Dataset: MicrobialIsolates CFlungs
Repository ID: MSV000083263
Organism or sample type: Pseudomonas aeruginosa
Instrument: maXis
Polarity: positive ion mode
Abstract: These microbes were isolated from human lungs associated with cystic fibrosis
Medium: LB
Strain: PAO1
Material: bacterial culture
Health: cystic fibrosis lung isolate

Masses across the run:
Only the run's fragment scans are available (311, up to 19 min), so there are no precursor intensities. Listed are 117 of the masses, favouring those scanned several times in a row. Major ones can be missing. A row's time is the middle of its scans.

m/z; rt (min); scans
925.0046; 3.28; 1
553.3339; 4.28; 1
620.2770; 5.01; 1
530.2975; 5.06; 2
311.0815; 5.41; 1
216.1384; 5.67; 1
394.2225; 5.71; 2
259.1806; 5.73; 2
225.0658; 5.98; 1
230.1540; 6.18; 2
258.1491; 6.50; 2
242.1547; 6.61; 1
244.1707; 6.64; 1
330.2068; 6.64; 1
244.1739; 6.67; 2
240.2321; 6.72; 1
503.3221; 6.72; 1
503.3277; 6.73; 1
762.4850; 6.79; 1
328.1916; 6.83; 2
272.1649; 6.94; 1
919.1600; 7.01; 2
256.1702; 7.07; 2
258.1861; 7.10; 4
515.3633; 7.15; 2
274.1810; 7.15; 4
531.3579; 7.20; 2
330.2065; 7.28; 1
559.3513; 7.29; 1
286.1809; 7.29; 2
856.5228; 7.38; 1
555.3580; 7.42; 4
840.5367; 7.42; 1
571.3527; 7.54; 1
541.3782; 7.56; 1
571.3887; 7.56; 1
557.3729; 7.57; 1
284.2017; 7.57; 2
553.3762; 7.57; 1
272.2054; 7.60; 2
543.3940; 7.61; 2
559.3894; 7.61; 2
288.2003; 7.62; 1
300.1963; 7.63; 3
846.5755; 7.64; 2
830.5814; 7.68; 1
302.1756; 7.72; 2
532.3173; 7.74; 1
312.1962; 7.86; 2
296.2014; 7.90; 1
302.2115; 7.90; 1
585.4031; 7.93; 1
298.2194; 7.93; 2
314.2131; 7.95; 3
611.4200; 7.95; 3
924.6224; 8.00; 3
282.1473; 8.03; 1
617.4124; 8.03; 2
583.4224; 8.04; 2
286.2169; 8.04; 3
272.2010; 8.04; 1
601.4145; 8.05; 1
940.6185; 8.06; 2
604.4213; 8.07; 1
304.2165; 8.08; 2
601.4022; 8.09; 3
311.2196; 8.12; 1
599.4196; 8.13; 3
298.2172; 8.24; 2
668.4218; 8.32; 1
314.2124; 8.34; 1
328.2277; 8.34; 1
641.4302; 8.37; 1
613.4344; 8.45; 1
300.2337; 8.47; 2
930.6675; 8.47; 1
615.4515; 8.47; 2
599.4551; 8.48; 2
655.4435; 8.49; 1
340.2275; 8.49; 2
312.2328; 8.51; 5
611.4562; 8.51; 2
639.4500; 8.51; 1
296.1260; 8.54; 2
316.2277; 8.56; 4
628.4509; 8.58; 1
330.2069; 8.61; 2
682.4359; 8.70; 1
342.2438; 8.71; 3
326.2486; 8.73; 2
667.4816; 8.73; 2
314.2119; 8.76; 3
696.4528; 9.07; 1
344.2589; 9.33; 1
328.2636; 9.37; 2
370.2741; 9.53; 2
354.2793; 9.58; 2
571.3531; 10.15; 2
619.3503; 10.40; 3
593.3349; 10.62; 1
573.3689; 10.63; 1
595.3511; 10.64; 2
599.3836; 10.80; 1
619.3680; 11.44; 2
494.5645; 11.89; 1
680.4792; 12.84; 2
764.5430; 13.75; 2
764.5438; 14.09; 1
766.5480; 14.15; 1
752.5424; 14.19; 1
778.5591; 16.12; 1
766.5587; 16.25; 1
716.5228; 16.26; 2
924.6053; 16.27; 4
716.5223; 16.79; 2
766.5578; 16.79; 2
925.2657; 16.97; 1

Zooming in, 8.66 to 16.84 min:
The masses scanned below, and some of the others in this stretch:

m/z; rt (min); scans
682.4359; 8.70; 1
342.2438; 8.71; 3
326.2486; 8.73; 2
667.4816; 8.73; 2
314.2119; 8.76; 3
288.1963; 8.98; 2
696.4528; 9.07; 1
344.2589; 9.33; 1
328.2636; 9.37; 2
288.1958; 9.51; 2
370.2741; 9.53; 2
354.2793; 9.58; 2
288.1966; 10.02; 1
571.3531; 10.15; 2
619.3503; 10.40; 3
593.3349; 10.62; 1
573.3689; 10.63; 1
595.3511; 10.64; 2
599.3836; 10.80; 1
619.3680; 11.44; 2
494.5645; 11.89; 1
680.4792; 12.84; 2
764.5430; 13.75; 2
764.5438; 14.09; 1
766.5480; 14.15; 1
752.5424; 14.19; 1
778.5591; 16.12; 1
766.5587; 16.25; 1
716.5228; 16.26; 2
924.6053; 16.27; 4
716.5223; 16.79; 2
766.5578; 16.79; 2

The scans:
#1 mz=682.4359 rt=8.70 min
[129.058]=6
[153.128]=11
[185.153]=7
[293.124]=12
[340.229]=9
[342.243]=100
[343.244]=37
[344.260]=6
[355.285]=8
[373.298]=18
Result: Ranked ion formulas (unconfirmed): C33H64NO13+ 0.22. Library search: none.

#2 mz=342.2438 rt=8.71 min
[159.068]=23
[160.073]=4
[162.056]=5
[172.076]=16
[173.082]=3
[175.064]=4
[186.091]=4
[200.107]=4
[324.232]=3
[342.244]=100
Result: Level 3: related to the [M+H]+ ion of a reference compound, CCCCCC=CCc1c(C)c(O)c2ccccc2[n+]1[O-], with +C4H8 (+56.0626 Da). Ion C22H32NO2+, neutral C22H31NO2. The link is tentative.
Annotated peaks:
  m/z 162.056 C9H8NO2+ (loss of C13H24)
  m/z 172.076 C11H10NO+ (loss of C11H22O)
  m/z 186.091 C12H12NO+ (loss of C10H20O)
  m/z 200.107 C13H14NO+ (loss of C9H18O)
  m/z 324.232 C22H30NO+ (loss of H2O)
  m/z 342.244 precursor

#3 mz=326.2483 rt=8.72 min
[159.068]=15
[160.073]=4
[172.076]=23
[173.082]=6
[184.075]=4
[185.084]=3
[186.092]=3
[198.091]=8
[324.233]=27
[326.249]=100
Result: Likely formula C22H31NO ([M+H]+, ion C22H32NO+). Estimated probability 0.95.
Annotated peaks:
  m/z 172.076 C11H10NO+ (loss of C11H22)
  m/z 184.075 C12H10NO+ (loss of C10H22)
  m/z 186.092 C12H12NO+ (loss of C10H20)
  m/z 198.091 C13H12NO+ (loss of C9H20)
  m/z 326.249 precursor

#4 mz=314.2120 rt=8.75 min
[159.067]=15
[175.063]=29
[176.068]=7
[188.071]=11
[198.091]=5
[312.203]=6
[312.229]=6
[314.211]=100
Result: Likely formula C20H27NO2 ([M+H]+, ion C20H28NO2+). Estimated probability 0.89. Likely class: Quinolines and derivatives.
Annotated peaks:
  m/z 188.071 C11H10NO2+ (loss of C9H18)
  m/z 198.091 C13H12NO+ (loss of C7H16O)
  m/z 314.211 precursor

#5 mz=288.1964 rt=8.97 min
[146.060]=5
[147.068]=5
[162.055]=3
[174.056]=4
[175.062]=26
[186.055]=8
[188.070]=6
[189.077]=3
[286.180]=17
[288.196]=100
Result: Ion formula C18H26NO2+; adduct and structure open. Estimated probability 1.00.
Annotated peaks:
  m/z 146.060 C9H8NO+ (loss of C9H18O)
  m/z 162.055 C9H8NO2+ (loss of C9H18)
  m/z 174.056 C10H8NO2+ (loss of C8H18)
  m/z 188.070 C11H10NO2+ (loss of C7H16)
  m/z 288.196 precursor

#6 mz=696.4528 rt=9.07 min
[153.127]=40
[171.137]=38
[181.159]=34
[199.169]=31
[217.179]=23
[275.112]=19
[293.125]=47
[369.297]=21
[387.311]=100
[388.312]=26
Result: Tentatively CCCCCCCCCC(CC(=O)OC(CCCCCCC)CC(=O)O)OC1OC(C)C(O)C(O)C1OC1OC(C)C(O)C(O)C1O or a related isomer (C34H62O13, [M+NH4]+). Estimated probability 0.52.
Annotated peaks:
  m/z 153.127 C10H17O+
  m/z 171.137 C10H19O2+
  m/z 181.159 C12H21O+
  m/z 199.169 C12H23O2+
  m/z 217.179 C12H25O3+
  m/z 275.112 C12H19O7+
  m/z 293.125 C12H21O8+
  m/z 369.297 C22H41O4+
  m/z 387.311 C22H43O5+
Possible structures for C34H62O13 [M+NH4]+ (probability):
  CCCCCCCCCC(CC(=O)OC(CCCCCCC)CC(=O)O)OC1OC(C)C(O)C(O)C1OC1OC(C)C(O)C(O)C1O (6%)
  CCCCCCCCCC(CC(=O)O)OC(=O)CC(CCCCCCC)OC1OC(C)C(O)C(O)C1OC1OC(C)C(O)C(O)C1O (6%)
  none of these (88%)

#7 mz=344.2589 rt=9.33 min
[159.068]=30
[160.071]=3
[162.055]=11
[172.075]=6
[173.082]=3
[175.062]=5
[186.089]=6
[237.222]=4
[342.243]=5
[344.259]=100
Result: Ion formula probably C22H34NO2+. Estimated probability 0.59.
Annotated peaks:
  m/z 162.055 C9H8NO2+ (loss of C13H26)
  m/z 172.075 C11H10NO+ (loss of C11H24O)
  m/z 237.222 C16H29O+ (loss of C6H5NO)
  m/z 344.259 precursor
Possible structures for C22H33NO2 [M+H]+ (probability):
  CCCCCCCCCCCCCc1cc(O)c2ccccc2[n+]1[O-] (in silico) (13%)
  none of these (87%)

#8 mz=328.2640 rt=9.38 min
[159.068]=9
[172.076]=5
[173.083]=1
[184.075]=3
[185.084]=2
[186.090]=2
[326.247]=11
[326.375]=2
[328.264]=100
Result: Ion formula C22H34NO+; adduct and structure open.

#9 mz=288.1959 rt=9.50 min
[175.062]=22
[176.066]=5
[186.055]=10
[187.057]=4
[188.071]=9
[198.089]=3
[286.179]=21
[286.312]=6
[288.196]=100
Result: Ion formula C18H26NO2+; adduct and structure open.

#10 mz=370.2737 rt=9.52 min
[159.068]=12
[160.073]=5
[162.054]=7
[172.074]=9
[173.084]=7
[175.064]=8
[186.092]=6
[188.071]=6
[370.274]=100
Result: Likely formula C24H35NO2 ([M+H]+, ion C24H36NO2+). Estimated probability 0.79.
Annotated peaks:
  m/z 162.054 C9H8NO2+
  m/z 172.074 C11H10NO+ (loss of C13H26O)
  m/z 186.092 C12H12NO+ (loss of C12H24O)
  m/z 188.071 C11H10NO2+ (loss of C13H26)
  m/z 370.274 precursor
Possible structures for C24H35NO2 [M+H]+ (probability):
  CCCCCCC=CCCCCCCCc1cc(O)c2ccccc2[n+]1[O-] (in silico) (15%)
  none of these (85%)

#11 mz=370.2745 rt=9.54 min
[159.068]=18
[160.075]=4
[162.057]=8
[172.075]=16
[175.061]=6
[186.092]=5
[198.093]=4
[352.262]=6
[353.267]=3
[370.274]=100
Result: Ion formula probably C24H36NO2+. Estimated probability 0.73.
Annotated peaks:
  m/z 172.075 C11H10NO+ (loss of C13H26O)
  m/z 186.092 C12H12NO+ (loss of C12H24O)
  m/z 198.093 C13H12NO+ (loss of C11H24O)
  m/z 352.262 C24H34NO+ (loss of H2O)
  m/z 370.274 precursor
Possible structures for C24H35NO2 [M+H]+ (probability):
  CCCCC=CCCCCCCCCCc1cc(=O)c2ccccc2n1O (in silico) (15%)
  none of these (85%)

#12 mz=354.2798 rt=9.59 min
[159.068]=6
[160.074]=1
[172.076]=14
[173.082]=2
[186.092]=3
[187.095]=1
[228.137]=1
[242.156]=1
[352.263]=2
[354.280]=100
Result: Likely formula C24H35NO ([M+H]+, ion C24H36NO+). Estimated probability 0.98. Likely class: Quinolines and derivatives.
Annotated peaks:
  m/z 172.076 C11H10NO+ (loss of C13H26)
  m/z 186.092 C12H12NO+ (loss of C12H24)
  m/z 228.137 C15H18NO+ (loss of C9H18)
  m/z 242.156 C16H20NO+ (loss of C8H16)
  m/z 354.280 precursor
Possible structures for C24H35NO [M+H]+ (probability):
  CCCCCCCCC=CCCCCCc1cc(=O)c2ccccc2[nH]1 (in silico) (12%)
  none of these (88%)

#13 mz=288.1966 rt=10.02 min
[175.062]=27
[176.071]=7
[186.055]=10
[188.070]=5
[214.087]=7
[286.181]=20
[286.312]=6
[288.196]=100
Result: Ion formula C18H26NO2+; adduct and structure open.

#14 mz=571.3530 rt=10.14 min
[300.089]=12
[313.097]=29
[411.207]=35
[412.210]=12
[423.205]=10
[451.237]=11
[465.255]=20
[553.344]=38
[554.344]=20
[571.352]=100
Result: Neutral losses: H2O to 553.344. No formula scored well. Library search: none.

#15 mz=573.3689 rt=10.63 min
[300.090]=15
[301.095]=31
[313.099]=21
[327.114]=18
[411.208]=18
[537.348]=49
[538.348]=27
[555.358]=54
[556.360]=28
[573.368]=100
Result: Neutral losses: H2O to 555.358, 2 H2O to 537.348. No formula scored well. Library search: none.

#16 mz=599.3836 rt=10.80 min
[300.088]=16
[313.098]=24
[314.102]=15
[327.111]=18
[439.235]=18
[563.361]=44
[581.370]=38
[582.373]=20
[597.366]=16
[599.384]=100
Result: Neutral losses: H2O to 581.370, 2 H2O to 563.361. No formula scored well. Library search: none.

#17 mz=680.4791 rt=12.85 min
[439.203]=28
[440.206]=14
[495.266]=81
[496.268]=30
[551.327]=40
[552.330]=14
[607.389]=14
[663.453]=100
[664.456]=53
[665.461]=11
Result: [M+NH4]+ of C42H63O4P, probably Tris(2,4-di-tert-butylphenyl)phosphate, CC(C)(C)c1ccc(OP(=O)(Oc2ccc(C(C)(C)C)cc2C(C)(C)C)Oc2ccc(C(C)(C)C)cc2C(C)(C)C)c(C(C)(C)C)c1. Estimated probability 0.79. Likely class: Organic phosphoric acids and derivatives.
Annotated peaks:
  m/z 439.203 C26H32O4P+
  m/z 495.266 C30H40O4P+ (loss of C12H27N)
  m/z 551.327 C34H48O4P+ (loss of C8H19N)
  m/z 607.389 C38H56O4P+ (loss of C4H11N)
  m/z 663.453 C42H64O4P+ (loss of NH3)
Possible structures for C42H63O4P [M+NH4]+ (probability):
  Tris(2,4-di-tert-butylphenyl)phosphate, CC(C)(C)c1ccc(OP(=O)(Oc2ccc(C(C)(C)C)cc2C(C)(C)C)Oc2ccc(C(C)(C)C)cc2C(C)(C)C)c(C(C)(C)C)c1 (79%)
  none of these (21%)

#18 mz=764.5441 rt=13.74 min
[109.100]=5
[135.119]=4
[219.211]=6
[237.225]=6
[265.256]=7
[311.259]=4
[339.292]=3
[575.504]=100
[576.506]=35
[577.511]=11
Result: Ion formula probably C40H79NO10P+. Estimated probability 0.86. Likely class: Glycerophospholipids.
Annotated peaks:
  m/z 109.100 C8H13+
  m/z 219.211 C16H27+
  m/z 311.259 C19H35O3+
  m/z 575.504 C37H67O4+

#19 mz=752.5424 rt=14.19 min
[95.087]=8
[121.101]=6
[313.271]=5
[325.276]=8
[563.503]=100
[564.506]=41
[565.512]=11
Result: Ion formula probably C39H79NO10P+. Estimated probability 0.82.
Annotated peaks:
  m/z 95.087 C7H11+
  m/z 121.101 C9H13+
  m/z 313.271 C19H37O3+
  m/z 563.503 C36H67O4+

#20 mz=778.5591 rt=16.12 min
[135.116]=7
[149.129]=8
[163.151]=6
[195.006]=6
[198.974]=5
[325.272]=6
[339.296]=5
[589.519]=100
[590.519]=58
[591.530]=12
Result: PG 35:2, C41H77O10P, [M+NH4]+; phosphatidylglycerol (or its isomer BMP) by its class-specific fragments.
Annotated peaks:
  m/z 135.116 C10H15+
  m/z 325.272 C20H37O3+
  m/z 589.519 C38H69O4+

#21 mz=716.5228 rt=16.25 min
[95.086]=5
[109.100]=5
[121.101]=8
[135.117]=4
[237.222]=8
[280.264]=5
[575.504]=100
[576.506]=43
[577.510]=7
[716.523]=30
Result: Lipid: PE 34:2 (C39H74NO8P, [M+H]+).
Annotated peaks:
  m/z 95.086 C7H11+
  m/z 109.100 C8H13+
  m/z 121.101 C9H13+
  m/z 135.117 C10H15+
  m/z 237.222 C16H29O+
  m/z 280.264 C18H34NO+
  m/z 575.504 C37H67O4+ (loss of C2H8NO4P)
  m/z 716.523 precursor

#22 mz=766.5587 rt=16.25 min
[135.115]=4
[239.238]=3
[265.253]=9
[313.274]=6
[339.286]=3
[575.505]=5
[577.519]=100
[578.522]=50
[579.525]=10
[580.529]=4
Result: Ion formula C40H81NO10P+; adduct and structure open. Estimated probability 0.99.
Annotated peaks:
  m/z 265.253 C18H33O+
  m/z 313.274 C19H37O3+
  m/z 575.505 C37H67O4+
  m/z 577.519 C37H69O4+

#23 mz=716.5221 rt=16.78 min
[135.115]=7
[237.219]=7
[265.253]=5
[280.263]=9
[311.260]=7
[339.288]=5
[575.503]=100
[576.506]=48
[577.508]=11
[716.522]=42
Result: phosphatidylethanolamine; PE 34:2; C39H74NO8P; [M+H]+. Sum composition; the individual chains are not resolved.
Annotated peaks:
  m/z 135.115 C10H15+
  m/z 237.219 C16H29O+
  m/z 265.253 C18H33O+
  m/z 280.263 C18H34NO+
  m/z 311.260 C19H35O3+
  m/z 339.288 C21H39O3+
  m/z 575.503 C37H67O4+ (loss of C2H8NO4P)
  m/z 716.522 precursor

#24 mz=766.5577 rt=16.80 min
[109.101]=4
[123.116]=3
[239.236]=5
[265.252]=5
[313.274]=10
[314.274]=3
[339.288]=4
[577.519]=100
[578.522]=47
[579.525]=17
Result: Ion formula C40H81NO10P+; adduct and structure open. Estimated probability 0.99.
Annotated peaks:
  m/z 109.101 C8H13+
  m/z 239.236 C16H31O+
  m/z 265.252 C18H33O+
  m/z 313.274 C19H37O3+
  m/z 339.288 C21H39O3+
  m/z 577.519 C37H69O4+

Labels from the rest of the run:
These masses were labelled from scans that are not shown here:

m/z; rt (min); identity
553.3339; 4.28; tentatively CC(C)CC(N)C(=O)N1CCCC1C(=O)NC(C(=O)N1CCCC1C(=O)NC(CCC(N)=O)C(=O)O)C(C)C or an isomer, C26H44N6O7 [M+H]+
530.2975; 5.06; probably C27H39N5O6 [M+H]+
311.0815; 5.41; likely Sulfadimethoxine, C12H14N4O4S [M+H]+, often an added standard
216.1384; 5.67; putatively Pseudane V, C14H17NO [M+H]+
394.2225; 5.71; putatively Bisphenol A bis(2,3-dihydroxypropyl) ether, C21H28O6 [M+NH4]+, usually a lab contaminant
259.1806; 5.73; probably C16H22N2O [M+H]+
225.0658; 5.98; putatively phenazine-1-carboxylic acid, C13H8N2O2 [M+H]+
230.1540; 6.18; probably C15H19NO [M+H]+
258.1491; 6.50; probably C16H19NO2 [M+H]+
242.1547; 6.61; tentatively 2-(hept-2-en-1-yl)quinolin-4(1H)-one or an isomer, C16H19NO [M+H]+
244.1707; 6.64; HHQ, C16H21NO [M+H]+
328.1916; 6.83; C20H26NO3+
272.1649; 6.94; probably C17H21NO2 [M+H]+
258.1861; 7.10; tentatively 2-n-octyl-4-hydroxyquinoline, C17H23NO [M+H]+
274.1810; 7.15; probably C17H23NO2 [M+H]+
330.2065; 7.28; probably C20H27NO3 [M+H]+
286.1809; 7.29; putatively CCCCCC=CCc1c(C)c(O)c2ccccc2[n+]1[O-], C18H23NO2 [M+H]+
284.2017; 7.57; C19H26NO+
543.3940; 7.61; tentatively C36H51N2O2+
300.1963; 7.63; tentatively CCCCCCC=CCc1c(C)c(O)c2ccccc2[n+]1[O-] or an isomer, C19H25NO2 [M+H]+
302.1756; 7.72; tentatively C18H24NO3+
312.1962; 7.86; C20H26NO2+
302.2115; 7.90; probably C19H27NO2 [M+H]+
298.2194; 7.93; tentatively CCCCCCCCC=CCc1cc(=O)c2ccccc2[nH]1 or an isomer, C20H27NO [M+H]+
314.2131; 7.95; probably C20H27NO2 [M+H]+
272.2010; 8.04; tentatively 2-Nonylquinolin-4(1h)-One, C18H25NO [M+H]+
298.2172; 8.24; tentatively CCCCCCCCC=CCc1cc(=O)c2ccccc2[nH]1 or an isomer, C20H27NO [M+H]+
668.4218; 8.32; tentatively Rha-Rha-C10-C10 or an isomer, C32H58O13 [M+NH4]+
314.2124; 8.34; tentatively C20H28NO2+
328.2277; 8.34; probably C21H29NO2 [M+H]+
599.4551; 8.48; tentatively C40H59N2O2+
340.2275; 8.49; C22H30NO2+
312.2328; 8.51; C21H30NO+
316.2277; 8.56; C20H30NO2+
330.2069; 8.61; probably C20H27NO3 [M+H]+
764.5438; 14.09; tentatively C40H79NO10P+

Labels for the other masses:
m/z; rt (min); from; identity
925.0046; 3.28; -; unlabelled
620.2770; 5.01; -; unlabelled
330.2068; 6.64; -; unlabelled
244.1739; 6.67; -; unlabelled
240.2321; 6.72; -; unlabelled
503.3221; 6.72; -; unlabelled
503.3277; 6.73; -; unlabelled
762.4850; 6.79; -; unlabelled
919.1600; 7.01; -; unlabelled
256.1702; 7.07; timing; probably [M+H-H2O]+ of the molecule that gives 274.1810 (C17H23NO2)
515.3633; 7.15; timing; probably [2M+H]+ of the molecule that gives 258.1861 (tentatively 2-n-octyl-4-hydroxyquinoline)
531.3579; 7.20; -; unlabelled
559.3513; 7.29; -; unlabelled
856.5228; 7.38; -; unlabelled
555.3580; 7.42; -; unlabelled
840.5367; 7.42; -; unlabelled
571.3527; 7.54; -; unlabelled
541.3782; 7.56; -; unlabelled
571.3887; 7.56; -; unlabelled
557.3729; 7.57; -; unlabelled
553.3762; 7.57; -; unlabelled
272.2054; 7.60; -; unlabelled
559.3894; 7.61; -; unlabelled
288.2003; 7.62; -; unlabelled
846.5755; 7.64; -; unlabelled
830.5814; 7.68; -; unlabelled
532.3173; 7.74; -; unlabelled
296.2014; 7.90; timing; probably [M+H-H2O]+ of the molecule that gives 314.2131 (C20H27NO2)
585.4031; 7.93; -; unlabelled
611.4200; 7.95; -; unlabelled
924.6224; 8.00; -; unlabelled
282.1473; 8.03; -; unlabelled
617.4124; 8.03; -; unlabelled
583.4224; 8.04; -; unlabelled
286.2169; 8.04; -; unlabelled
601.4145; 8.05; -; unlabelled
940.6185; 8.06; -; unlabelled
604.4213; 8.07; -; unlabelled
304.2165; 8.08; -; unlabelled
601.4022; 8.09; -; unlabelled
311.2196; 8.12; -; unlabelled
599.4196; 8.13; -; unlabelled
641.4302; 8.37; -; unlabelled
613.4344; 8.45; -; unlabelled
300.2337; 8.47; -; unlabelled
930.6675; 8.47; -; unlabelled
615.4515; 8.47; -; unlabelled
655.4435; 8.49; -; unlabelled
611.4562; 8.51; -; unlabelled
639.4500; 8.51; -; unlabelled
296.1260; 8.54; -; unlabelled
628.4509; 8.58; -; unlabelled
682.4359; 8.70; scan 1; unlabelled
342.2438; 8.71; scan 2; probably C22H31NO2 [M+H]+
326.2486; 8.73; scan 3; probably C22H31NO [M+H]+
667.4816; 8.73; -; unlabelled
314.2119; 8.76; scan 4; probably C20H27NO2 [M+H]+
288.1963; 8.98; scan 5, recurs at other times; C18H26NO2+ (perhaps background, or a peak's tail)
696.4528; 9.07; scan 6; tentatively CCCCCCCCCC(CC(=O)OC(CCCCCCC)CC(=O)O)OC1OC(C)C(O)C(O)C1OC1OC(C)C(O)C(O)C1O or an isomer, C34H62O13 [M+NH4]+
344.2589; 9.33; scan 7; tentatively C22H34NO2+
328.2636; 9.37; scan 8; probably C22H34NO+
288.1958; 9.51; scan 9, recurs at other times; probably C18H26NO2+ (perhaps background, or a peak's tail)
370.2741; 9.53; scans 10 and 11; probably C24H35NO2 [M+H]+
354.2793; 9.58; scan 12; probably C24H35NO [M+H]+
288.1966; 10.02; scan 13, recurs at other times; probably C18H26NO2+ (perhaps background, or a peak's tail)
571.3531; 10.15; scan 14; unlabelled
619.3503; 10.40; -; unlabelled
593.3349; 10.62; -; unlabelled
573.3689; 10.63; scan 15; unlabelled
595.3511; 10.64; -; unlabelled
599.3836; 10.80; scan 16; unlabelled
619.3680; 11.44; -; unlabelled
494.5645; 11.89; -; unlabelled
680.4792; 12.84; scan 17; likely Tris(2,4-di-tert-butylphenyl)phosphate, C42H63O4P [M+NH4]+, usually a lab contaminant
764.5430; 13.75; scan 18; tentatively C40H79NO10P+
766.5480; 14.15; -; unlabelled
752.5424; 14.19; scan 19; tentatively C39H79NO10P+
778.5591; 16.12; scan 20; PG 35:2 or its isomer BMP, C41H77O10P [M+NH4]+
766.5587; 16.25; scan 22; C40H81NO10P+
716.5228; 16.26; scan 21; PE 34:2, C39H74NO8P [M+H]+
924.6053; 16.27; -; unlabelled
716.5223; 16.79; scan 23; PE 34:2, C39H74NO8P [M+H]+
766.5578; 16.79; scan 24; C40H81NO10P+
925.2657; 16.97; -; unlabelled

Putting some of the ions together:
- At 7.10 min, 2 masses probably come from one molecule, tentatively 2-n-octyl-4-hydroxyquinoline (C17H23NO): 258.1861 [M+H]+ and 515.3633 [2M+H]+.
- At 7.15 min, 2 masses probably come from one molecule, C17H23NO2: 274.1810 [M+H]+ and 256.1702 [M+H-H2O]+.
- At 7.95 min, 2 masses probably come from one molecule, C20H27NO2: 314.2131 [M+H]+ and 296.2014 [M+H-H2O]+.